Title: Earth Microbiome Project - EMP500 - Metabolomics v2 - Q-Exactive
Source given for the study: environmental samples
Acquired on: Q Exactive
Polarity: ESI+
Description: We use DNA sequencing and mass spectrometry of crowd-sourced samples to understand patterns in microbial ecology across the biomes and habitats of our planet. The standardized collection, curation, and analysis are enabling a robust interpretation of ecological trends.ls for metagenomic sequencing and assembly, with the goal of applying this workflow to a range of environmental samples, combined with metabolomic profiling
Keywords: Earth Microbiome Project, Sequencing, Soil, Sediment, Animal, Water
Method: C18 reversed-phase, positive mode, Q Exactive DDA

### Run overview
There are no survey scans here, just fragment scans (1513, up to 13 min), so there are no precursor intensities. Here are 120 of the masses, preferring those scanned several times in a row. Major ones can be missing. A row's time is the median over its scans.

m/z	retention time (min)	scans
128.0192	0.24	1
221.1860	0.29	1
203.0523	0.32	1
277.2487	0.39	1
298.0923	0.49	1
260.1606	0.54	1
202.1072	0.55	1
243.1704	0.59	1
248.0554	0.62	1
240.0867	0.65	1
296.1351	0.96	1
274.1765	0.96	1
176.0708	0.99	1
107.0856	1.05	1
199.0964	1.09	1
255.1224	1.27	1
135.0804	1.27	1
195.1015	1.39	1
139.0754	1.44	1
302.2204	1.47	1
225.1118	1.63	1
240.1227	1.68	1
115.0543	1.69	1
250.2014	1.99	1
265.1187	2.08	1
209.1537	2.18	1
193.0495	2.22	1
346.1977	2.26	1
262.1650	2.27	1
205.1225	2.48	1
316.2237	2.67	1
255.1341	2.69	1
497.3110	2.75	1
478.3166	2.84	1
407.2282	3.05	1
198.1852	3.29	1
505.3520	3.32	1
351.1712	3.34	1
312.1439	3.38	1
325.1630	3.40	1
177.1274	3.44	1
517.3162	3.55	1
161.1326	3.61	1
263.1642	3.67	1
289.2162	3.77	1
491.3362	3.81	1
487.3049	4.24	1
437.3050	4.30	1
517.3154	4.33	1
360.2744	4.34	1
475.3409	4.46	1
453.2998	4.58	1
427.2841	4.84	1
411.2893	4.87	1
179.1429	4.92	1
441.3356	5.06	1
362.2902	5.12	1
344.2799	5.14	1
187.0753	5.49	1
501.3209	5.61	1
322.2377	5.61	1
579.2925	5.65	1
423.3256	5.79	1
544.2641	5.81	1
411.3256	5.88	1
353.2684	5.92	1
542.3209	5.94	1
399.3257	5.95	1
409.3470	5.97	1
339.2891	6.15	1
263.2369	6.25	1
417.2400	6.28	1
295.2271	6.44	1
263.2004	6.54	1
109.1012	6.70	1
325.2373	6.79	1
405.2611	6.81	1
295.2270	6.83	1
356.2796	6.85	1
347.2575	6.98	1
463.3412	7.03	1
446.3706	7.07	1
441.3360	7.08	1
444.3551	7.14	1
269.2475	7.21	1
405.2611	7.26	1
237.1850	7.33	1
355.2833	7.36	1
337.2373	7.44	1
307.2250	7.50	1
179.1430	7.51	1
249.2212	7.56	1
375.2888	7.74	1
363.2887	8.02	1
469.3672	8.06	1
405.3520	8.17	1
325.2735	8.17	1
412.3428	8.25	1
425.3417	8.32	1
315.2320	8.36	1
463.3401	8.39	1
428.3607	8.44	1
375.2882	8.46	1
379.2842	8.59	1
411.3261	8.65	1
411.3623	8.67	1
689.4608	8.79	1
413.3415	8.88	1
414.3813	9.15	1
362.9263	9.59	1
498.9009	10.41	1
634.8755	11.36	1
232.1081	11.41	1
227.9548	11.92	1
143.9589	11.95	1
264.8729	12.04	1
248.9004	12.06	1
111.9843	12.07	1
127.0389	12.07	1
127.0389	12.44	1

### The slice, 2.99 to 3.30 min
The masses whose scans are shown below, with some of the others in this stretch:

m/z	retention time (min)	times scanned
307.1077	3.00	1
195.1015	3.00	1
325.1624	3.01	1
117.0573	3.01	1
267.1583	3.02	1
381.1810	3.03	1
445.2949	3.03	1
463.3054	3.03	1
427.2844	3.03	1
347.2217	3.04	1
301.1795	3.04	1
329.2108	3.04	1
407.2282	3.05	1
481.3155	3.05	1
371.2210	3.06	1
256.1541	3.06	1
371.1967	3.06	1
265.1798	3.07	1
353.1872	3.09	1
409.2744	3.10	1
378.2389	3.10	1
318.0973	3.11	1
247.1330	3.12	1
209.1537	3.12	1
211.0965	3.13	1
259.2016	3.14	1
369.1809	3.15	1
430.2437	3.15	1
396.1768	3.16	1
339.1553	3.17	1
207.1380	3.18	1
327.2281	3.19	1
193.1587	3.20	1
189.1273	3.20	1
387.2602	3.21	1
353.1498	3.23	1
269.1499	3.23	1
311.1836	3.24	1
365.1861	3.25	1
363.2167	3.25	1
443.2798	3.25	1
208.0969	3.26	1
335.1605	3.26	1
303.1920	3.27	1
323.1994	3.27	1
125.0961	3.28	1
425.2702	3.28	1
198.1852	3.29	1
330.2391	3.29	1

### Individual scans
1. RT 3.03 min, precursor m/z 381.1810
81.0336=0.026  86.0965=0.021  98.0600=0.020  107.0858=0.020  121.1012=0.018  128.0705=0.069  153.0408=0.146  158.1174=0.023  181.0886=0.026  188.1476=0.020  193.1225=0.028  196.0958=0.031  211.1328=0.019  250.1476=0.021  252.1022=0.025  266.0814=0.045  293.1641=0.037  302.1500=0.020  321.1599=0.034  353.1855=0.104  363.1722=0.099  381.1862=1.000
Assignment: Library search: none. No confident formula. Losses from the precursor: CO to 353.1855, C2H4O2 to 321.1599. Small ions: 158.1174 C8H16NO2+, 128.0705 C6H10NO2+, 98.0600 C5H8NO+, 86.0965 C5H12N+, 81.0336 C5H5O+.

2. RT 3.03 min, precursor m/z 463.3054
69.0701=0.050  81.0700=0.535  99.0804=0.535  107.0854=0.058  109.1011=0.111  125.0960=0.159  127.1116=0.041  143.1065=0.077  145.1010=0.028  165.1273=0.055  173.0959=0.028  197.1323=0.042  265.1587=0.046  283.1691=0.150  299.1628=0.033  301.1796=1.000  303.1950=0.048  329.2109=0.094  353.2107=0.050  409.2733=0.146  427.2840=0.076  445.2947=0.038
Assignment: Assigned product ions: 301.1796 C19H25O3+, 125.0960 C8H13O+, 99.0804 C6H11O+, 81.0700 C6H9+. C27H44O7, seen as [M+H-H2O]+. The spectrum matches Ecdysterone, CC(C)(O)CCC(O)C(C)(O)C1CCC2(O)C3=CC(=O)C4CC(O)C(O)CC4(C)C3CCC12C (MSI level 2). Isomers are not excluded.

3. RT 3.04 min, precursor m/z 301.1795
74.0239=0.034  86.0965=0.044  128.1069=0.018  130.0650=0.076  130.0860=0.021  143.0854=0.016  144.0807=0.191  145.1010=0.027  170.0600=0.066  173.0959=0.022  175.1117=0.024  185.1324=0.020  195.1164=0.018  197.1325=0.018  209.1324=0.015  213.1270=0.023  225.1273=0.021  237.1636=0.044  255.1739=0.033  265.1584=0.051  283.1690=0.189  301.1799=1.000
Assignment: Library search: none. No confident formula. Losses from the precursor: H2O to 283.1690, 2 H2O to 265.1584, CH2O2 to 255.1739, CH2O2 + H2O to 237.1636. Small ions: 143.0854 C11H11+, 128.1069 C7H14NO+, 86.0965 C5H12N+, 74.0239 C2H4NO2+. Possible markers: 86.0965 (leucine or isoleucine immonium).

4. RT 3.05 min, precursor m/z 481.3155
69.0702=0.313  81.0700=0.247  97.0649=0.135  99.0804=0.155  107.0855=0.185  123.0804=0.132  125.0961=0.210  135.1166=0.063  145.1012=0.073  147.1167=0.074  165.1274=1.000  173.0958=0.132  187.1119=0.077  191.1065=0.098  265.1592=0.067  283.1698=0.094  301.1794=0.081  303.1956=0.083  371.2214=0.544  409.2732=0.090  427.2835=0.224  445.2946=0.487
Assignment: Comes out with scan 2, and the two masses fit one molecule, C27H44O7, as [M+H-H2O]+ there and [M+H]+ here. Assigned product ions: 445.2946 C27H41O5+, 427.2835 C27H39O4+, 165.1274 C11H17O+, 125.0961 C8H13O+, 81.0700 C6H9+, 69.0702 C5H9+. Putatively Ecdysterone (C27H44O7, [M+H]+): CC(C)(O)CCC(O)C(C)(O)C1CCC2(O)C3=CC(=O)C4CC(O)C(O)CC4(C)C3CCC12C Ambiguous: CC(C)(O)CCC(O)C(C)(O)C1CCC2(O)C3=C(CCC12C)C1(C)CC(O)C(O)CC1C(=O)C3 fits too.

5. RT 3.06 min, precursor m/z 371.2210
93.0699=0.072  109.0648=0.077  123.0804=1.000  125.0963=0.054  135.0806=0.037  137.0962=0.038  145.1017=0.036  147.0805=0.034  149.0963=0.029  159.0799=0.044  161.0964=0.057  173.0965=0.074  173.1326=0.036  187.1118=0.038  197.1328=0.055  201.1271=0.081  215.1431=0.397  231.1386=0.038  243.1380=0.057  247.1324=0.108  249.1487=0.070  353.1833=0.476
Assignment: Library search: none. No confident formula. Small ions: 125.0963 C8H13O+, 123.0804 C8H11O+, 109.0648 C7H9O+, 93.0699 C7H9+.

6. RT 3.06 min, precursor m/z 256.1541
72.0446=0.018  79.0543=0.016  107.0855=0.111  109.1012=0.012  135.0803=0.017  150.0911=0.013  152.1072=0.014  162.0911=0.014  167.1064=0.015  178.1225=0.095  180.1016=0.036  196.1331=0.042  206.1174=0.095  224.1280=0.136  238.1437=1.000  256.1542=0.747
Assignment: Fragments: 238.1437 C13H20NO3+, 224.1280 C12H18NO3+. Ion C13H22NO4+, likely [M+H]+ of C13H21NO4; structure open. (p = 0.85)

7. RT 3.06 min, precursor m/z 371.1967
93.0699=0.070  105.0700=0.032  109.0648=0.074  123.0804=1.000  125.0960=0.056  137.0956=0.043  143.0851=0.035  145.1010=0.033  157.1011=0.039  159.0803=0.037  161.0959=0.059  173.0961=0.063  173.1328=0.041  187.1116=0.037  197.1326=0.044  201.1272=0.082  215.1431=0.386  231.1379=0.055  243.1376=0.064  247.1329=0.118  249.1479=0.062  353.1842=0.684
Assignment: Assigned product ions: 247.1329 C15H19O3+, 215.1431 C15H19O+, 201.1272 C14H17O+, 123.0804 C8H11O+. Ion C21H27N2O4+, likely [M+H]+ of C21H26N2O4; structure open. (p = 0.76).
Possible structures for C21H26N2O4 [M+H]+ (probability): Ciladopa, COc1ccc(C(O)CN2CCN(c3cccccc3=O)CC2)cc1OC: 0.12; CC1=CCCC2=CC(CC(C)=CC3OC(=O)C4(CN=NC4)C3CC1)OC2=O: 0.04; none of these: 0.84

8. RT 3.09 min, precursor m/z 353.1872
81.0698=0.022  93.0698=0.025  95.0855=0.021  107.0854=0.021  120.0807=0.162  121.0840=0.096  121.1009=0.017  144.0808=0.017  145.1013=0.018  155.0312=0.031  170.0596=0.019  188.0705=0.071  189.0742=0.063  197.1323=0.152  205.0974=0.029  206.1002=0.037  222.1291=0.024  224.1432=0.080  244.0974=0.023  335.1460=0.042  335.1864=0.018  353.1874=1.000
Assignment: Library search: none. No confident formula. Small ions: 120.0807 C8H10N+, 107.0854 C8H11+, 95.0855 C7H11+, 93.0698 C7H9+, 81.0698 C6H9+. Possible markers: 120.0807 (phenylalanine immonium).

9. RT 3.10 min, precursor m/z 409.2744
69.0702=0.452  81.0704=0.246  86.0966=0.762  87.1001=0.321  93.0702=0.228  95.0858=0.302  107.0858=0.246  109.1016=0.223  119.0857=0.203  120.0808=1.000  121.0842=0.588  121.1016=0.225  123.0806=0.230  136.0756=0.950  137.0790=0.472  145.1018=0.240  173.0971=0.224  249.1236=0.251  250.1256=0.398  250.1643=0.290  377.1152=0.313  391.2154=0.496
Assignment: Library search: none. No confident formula. Small ions: 136.0756 C8H10NO+, 120.0808 C8H10N+, 95.0858 C7H11+, 86.0966 C5H12N+, 69.0702 C5H9+. Possible markers: 136.0756 (tyrosine immonium), 120.0808 (phenylalanine immonium), 86.0966 (leucine or isoleucine immonium).

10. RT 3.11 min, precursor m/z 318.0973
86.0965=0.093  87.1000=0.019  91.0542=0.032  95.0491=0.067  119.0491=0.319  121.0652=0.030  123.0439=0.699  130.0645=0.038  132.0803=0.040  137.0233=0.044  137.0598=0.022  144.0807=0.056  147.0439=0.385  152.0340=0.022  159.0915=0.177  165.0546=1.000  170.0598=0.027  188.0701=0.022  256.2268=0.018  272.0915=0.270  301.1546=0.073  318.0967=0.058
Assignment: Peaks explained: 272.0915 C15H14NO4+, 165.0546 C9H9O3+, 147.0439 C9H7O2+, 123.0439 C7H7O2+, 119.0491 C8H7O+, 95.0491 C6H7O+. Ion C16H16NO6+, likely [M+H]+ of C16H15NO6; structure open. (p = 0.98)

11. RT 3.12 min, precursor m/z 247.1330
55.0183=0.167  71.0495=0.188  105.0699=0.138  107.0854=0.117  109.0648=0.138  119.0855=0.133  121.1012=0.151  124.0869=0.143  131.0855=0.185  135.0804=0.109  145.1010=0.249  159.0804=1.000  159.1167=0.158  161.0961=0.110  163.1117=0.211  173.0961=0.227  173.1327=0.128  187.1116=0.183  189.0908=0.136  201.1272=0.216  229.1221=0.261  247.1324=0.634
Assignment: Fragment formulas: 229.1221 C15H17O2+, 201.1272 C14H17O+, 173.0961 C12H13O+, 159.0804 C11H11O+. Ion formula C15H19O3+; adduct and structure open. (p = 1.00)

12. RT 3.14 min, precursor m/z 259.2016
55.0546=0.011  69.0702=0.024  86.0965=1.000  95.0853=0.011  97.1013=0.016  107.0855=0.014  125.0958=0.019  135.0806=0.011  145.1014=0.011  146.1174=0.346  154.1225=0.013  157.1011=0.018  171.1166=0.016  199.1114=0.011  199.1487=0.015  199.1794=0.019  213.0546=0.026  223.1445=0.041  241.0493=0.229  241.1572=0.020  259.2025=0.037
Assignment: [M+H]+ of C13H26N2O3; a weak lead is Leu-leu-ome, COC(=O)C(CC(C)C)NC(=O)C(N)CC(C)C or something close to it. (p = 0.51) Likely class: Carboxylic acids and derivatives.

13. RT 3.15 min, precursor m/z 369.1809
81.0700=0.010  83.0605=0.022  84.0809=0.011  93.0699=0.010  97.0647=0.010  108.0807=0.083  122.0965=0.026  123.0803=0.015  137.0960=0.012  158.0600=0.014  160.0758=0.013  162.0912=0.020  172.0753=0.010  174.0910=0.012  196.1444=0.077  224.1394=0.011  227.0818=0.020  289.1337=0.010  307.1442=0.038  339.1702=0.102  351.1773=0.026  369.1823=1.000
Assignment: Peaks explained: 339.1702 C20H23N2O3+, 307.1442 C19H19N2O2+, 122.0965 C8H12N+, 108.0807 C7H10N+. Ion C21H25N2O4+, likely [M+H]+ of C21H24N2O4; structure open. (p = 0.86).
Possible structures for C21H24N2O4 [M+H]+ (probability): CC=C1CN2CCC34c5ccccc5N5COC(C(=O)OC)(OC53)C1CC24: 0.36; CC=C1CCN2CCC34c5cc(O)ccc5NC35OCC4(C(=O)OC)C1C25: 0.13; Burnamine, CC=C1CN2C3CC45c6ccccc6NC4(O3)C2CC1C5(CO)C(=O)OC: 0.08; CC=C1CN2C(=O)CC34c5ccccc5NC3C2CC1C4(CO)C(=O)OC: 0.07; none of these: 0.36

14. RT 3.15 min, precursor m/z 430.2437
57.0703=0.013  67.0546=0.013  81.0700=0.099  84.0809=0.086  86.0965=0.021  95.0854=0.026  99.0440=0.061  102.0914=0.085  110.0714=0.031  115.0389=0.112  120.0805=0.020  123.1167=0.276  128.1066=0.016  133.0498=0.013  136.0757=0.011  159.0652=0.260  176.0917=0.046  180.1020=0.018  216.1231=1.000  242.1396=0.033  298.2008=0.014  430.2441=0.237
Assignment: Fragments: 216.1231 C10H18NO4+, 159.0652 C7H11O4+, 115.0389 C5H7O3+, 81.0700 C6H9+. Likely COC(=O)CCC(=O)OCCN1C(C)(C)CC(OC(=O)CCC(=O)OC)CC1(C)C (C21H35NO8, [M+H]+). (p = 0.77).
Possible structures for C21H35NO8 [M+H]+ (probability): COC(=O)CCC(=O)OCCN1C(C)(C)CC(OC(=O)CCC(=O)OC)CC1(C)C: 0.77; none of these: 0.23

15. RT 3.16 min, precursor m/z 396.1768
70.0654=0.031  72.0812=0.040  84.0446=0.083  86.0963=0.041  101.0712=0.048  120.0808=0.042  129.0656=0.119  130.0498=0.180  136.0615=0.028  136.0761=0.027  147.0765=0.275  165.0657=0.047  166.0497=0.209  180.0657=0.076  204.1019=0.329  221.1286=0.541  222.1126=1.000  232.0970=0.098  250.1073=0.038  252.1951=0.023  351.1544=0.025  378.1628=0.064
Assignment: Assigned product ions: 222.1126 C12H16NO3+, 221.1286 C12H17N2O2+, 204.1019 C12H14NO2+, 147.0765 C5H11N2O3+. Ion C18H26N3O7+, likely [M+H]+ of C18H25N3O7; structure open. (p = 0.98) Likely class: Carboxylic acids and derivatives.

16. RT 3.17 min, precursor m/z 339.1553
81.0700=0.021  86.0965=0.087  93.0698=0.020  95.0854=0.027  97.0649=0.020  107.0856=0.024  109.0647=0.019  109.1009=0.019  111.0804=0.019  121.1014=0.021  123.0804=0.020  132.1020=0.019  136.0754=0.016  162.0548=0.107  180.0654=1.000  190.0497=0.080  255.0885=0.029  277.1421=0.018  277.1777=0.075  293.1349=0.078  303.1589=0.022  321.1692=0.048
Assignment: Assigned ions: 180.0654 C9H10NO3+, 162.0548 C9H8NO2+. Ion C16H23N2O6+, likely [M+H]+ of C16H22N2O6; structure open. (p = 0.78)

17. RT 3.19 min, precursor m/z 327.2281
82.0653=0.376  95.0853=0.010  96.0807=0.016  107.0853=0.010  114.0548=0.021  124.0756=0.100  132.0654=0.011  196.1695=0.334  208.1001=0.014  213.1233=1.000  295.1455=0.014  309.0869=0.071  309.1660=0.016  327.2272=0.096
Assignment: Fragment formulas: 213.1233 C10H17N2O3+, 82.0653 C5H8N+. Formula only (level 4): ion C17H31N2O4+; adduct uncertain.

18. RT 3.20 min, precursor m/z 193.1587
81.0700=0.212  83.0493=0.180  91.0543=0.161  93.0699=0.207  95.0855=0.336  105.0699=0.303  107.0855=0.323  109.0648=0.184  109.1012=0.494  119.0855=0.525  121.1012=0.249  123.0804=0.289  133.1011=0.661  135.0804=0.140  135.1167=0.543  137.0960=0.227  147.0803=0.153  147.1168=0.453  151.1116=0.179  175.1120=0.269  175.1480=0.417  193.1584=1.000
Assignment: Assigned ions: 175.1480 C13H19+, 119.0855 C9H11+, 109.1012 C8H13+, 107.0855 C8H11+, 105.0699 C8H9+, 95.0855 C7H11+. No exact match. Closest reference: b-Caryophyllene oxide, C=C1CCC2OC2(C)CCC2C1CC2(C)C ([M+H]+ 221.1900), shifted by -28.0313 (-C2H4). So [M+H]+ of C13H20O. The link is tentative.

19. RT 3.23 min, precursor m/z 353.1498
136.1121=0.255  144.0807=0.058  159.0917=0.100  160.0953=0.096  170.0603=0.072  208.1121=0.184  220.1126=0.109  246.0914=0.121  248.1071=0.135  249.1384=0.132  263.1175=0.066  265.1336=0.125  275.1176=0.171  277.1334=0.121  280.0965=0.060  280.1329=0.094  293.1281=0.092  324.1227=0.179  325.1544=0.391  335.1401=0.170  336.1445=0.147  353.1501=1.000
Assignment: Assigned product ions: 325.1544 C19H21N2O3+, 208.1121 C15H14N+, 136.1121 C9H14N+. Ion formula probably C20H21N2O4+. (p = 0.70)

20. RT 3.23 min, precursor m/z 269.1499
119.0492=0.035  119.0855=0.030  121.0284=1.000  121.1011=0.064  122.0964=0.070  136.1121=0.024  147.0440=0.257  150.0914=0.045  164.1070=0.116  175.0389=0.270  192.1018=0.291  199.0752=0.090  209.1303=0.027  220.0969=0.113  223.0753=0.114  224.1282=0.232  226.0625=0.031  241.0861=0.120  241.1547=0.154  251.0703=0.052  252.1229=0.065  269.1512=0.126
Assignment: Likely calcium adduct ion: CaC7H25N4O4+. (p = 0.50)

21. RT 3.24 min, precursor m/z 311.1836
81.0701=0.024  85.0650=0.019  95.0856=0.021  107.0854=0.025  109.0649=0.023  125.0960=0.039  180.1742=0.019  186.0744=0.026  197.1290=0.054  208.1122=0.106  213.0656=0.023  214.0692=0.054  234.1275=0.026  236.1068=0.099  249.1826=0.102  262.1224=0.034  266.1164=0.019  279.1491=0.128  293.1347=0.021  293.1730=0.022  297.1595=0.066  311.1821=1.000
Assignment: Ion formula probably C15H28NaO5+. A better scan would help confirm this.

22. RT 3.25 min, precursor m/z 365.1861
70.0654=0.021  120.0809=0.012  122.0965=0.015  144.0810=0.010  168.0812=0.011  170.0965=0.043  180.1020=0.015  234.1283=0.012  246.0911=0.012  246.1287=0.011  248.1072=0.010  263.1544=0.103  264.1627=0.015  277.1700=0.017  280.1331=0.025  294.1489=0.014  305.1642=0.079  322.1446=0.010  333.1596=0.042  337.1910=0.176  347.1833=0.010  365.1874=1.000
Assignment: Peaks explained: 337.1910 C21H25N2O2+, 263.1544 C18H19N2+. Ion formula probably C22H25N2O3+. (p = 0.82).
Possible structures (probability): CC=C1C[N+]2(C)CCC34C(=Nc5ccccc53)C2CC1C4(C=O)C(=O)OC as [M]+ (in silico): 0.17; CC=CC12CCN3CCC4(C(=Nc5ccccc54)C3C1)C2(C=O)C(=O)OC as [M+H]+: 0.04; none of these: 0.79

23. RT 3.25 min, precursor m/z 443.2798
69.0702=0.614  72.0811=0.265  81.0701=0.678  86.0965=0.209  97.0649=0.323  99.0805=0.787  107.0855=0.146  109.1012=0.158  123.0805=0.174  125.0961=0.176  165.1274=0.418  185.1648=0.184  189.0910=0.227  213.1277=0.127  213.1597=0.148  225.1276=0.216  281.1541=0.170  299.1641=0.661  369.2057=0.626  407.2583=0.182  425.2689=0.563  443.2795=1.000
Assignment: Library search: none. No confident formula. Losses from the precursor: H2O to 425.2689, 2 H2O to 407.2583. Small ions: 165.1274 C11H17O+, 99.0805 C6H11O+, 97.0649 C6H9O+, 81.0701 C6H9+, 69.0702 C5H9+.

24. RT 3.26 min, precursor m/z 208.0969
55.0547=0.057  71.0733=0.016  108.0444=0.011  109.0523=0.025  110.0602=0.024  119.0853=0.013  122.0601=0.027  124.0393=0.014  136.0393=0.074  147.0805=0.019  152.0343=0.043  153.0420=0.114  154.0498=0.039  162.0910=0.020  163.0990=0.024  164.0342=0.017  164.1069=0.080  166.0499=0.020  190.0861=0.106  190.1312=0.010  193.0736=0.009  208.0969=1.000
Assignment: Assigned product ions: 190.0861 C11H12NO2+, 164.1069 C10H14NO+, 154.0498 C7H8NO3+, 152.0343 C7H6NO3+, 136.0393 C7H6NO2+, 55.0547 C4H7+. Ion formula C11H14NO3+; adduct and structure open. (p = 1.00)

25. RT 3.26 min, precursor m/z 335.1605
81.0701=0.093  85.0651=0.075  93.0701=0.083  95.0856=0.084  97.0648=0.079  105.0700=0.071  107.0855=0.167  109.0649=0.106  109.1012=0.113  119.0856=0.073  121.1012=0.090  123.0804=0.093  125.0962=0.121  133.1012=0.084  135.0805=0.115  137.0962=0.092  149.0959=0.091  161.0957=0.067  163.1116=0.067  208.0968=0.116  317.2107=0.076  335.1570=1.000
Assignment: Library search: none. Ranked ion formulas (unconfirmed): C17H23N2O5+, score 0.59. Assuming C17H23N2O5+: assigned product ions: 125.0962 C8H13O+, 107.0855 C8H11+.

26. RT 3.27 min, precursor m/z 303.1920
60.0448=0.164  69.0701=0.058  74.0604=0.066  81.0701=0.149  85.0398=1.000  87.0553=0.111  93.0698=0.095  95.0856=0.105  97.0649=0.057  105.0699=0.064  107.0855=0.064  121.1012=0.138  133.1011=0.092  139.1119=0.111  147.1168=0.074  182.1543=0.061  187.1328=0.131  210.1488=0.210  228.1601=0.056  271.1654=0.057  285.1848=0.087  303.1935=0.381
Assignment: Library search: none. Ranked ion formulas (unconfirmed): C14H27N2O5+, score 0.82. The first would be C14H26N2O5 as [M+H]+. Assuming C14H27N2O5+: peaks explained: 210.1488 C12H20NO2+, 85.0398 C3H5N2O+.

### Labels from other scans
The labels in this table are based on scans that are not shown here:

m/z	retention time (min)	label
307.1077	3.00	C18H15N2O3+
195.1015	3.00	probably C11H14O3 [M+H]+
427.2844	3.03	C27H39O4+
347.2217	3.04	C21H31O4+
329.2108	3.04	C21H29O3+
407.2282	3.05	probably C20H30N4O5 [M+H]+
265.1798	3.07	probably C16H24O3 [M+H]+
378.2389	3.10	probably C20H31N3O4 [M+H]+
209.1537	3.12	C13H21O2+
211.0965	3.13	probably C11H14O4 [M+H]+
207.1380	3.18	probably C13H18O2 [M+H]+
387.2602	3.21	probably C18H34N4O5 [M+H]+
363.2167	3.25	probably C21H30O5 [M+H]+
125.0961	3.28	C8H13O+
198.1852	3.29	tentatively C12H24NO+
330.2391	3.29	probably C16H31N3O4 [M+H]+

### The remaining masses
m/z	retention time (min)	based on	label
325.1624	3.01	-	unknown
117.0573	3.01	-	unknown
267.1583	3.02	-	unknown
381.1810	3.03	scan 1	unknown
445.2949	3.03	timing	probably [M+H-2H2O]+ of the molecule that gives 481.3155 (putatively Ecdysterone or an isomer)
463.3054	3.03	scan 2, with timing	probably [M+H-H2O]+ of the molecule that gives 481.3155 (putatively Ecdysterone or an isomer)
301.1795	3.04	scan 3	unknown
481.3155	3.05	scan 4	putatively Ecdysterone or an isomer, C27H44O7 [M+H]+
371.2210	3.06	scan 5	unknown
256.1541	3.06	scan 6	probably C13H21NO4 [M+H]+
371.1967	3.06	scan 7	probably C21H26N2O4 [M+H]+
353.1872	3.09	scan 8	unknown
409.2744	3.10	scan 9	unknown
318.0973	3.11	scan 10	probably C16H15NO6 [M+H]+
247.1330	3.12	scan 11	C15H19O3+
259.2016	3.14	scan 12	tentatively Leu-leu-ome or an isomer, C13H26N2O3 [M+H]+
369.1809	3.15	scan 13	probably C21H24N2O4 [M+H]+
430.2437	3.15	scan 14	likely COC(=O)CCC(=O)OCCN1C(C)(C)CC(OC(=O)CCC(=O)OC)CC1(C)C, C21H35NO8 [M+H]+, usually a lab contaminant
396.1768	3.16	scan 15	probably C18H25N3O7 [M+H]+
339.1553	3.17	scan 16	probably C16H22N2O6 [M+H]+
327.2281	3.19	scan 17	C17H31N2O4+
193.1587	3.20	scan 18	probably C13H20O [M+H]+
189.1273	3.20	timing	probably [M+H-H2O]+ of the molecule that gives 207.1380 (C13H18O2)
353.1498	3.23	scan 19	tentatively C20H21N2O4+
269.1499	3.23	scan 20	probably a calcium adduct ion
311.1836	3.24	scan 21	tentatively C15H28NaO5+
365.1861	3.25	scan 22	tentatively C22H25N2O3+
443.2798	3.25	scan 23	unknown
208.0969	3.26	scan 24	C11H14NO3+
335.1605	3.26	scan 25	unknown
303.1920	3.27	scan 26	unknown
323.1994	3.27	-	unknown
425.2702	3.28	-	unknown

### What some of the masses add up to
- At 3.05 min, 3 masses probably come from one molecule, putatively Ecdysterone or an isomer (C27H44O7): 481.3155 [M+H]+, 463.3054 [M+H-H2O]+ and 445.2949 [M+H-2H2O]+.
- At 3.18 min, 2 masses probably come from one molecule, C13H18O2: 207.1380 [M+H]+ and 189.1273 [M+H-H2O]+.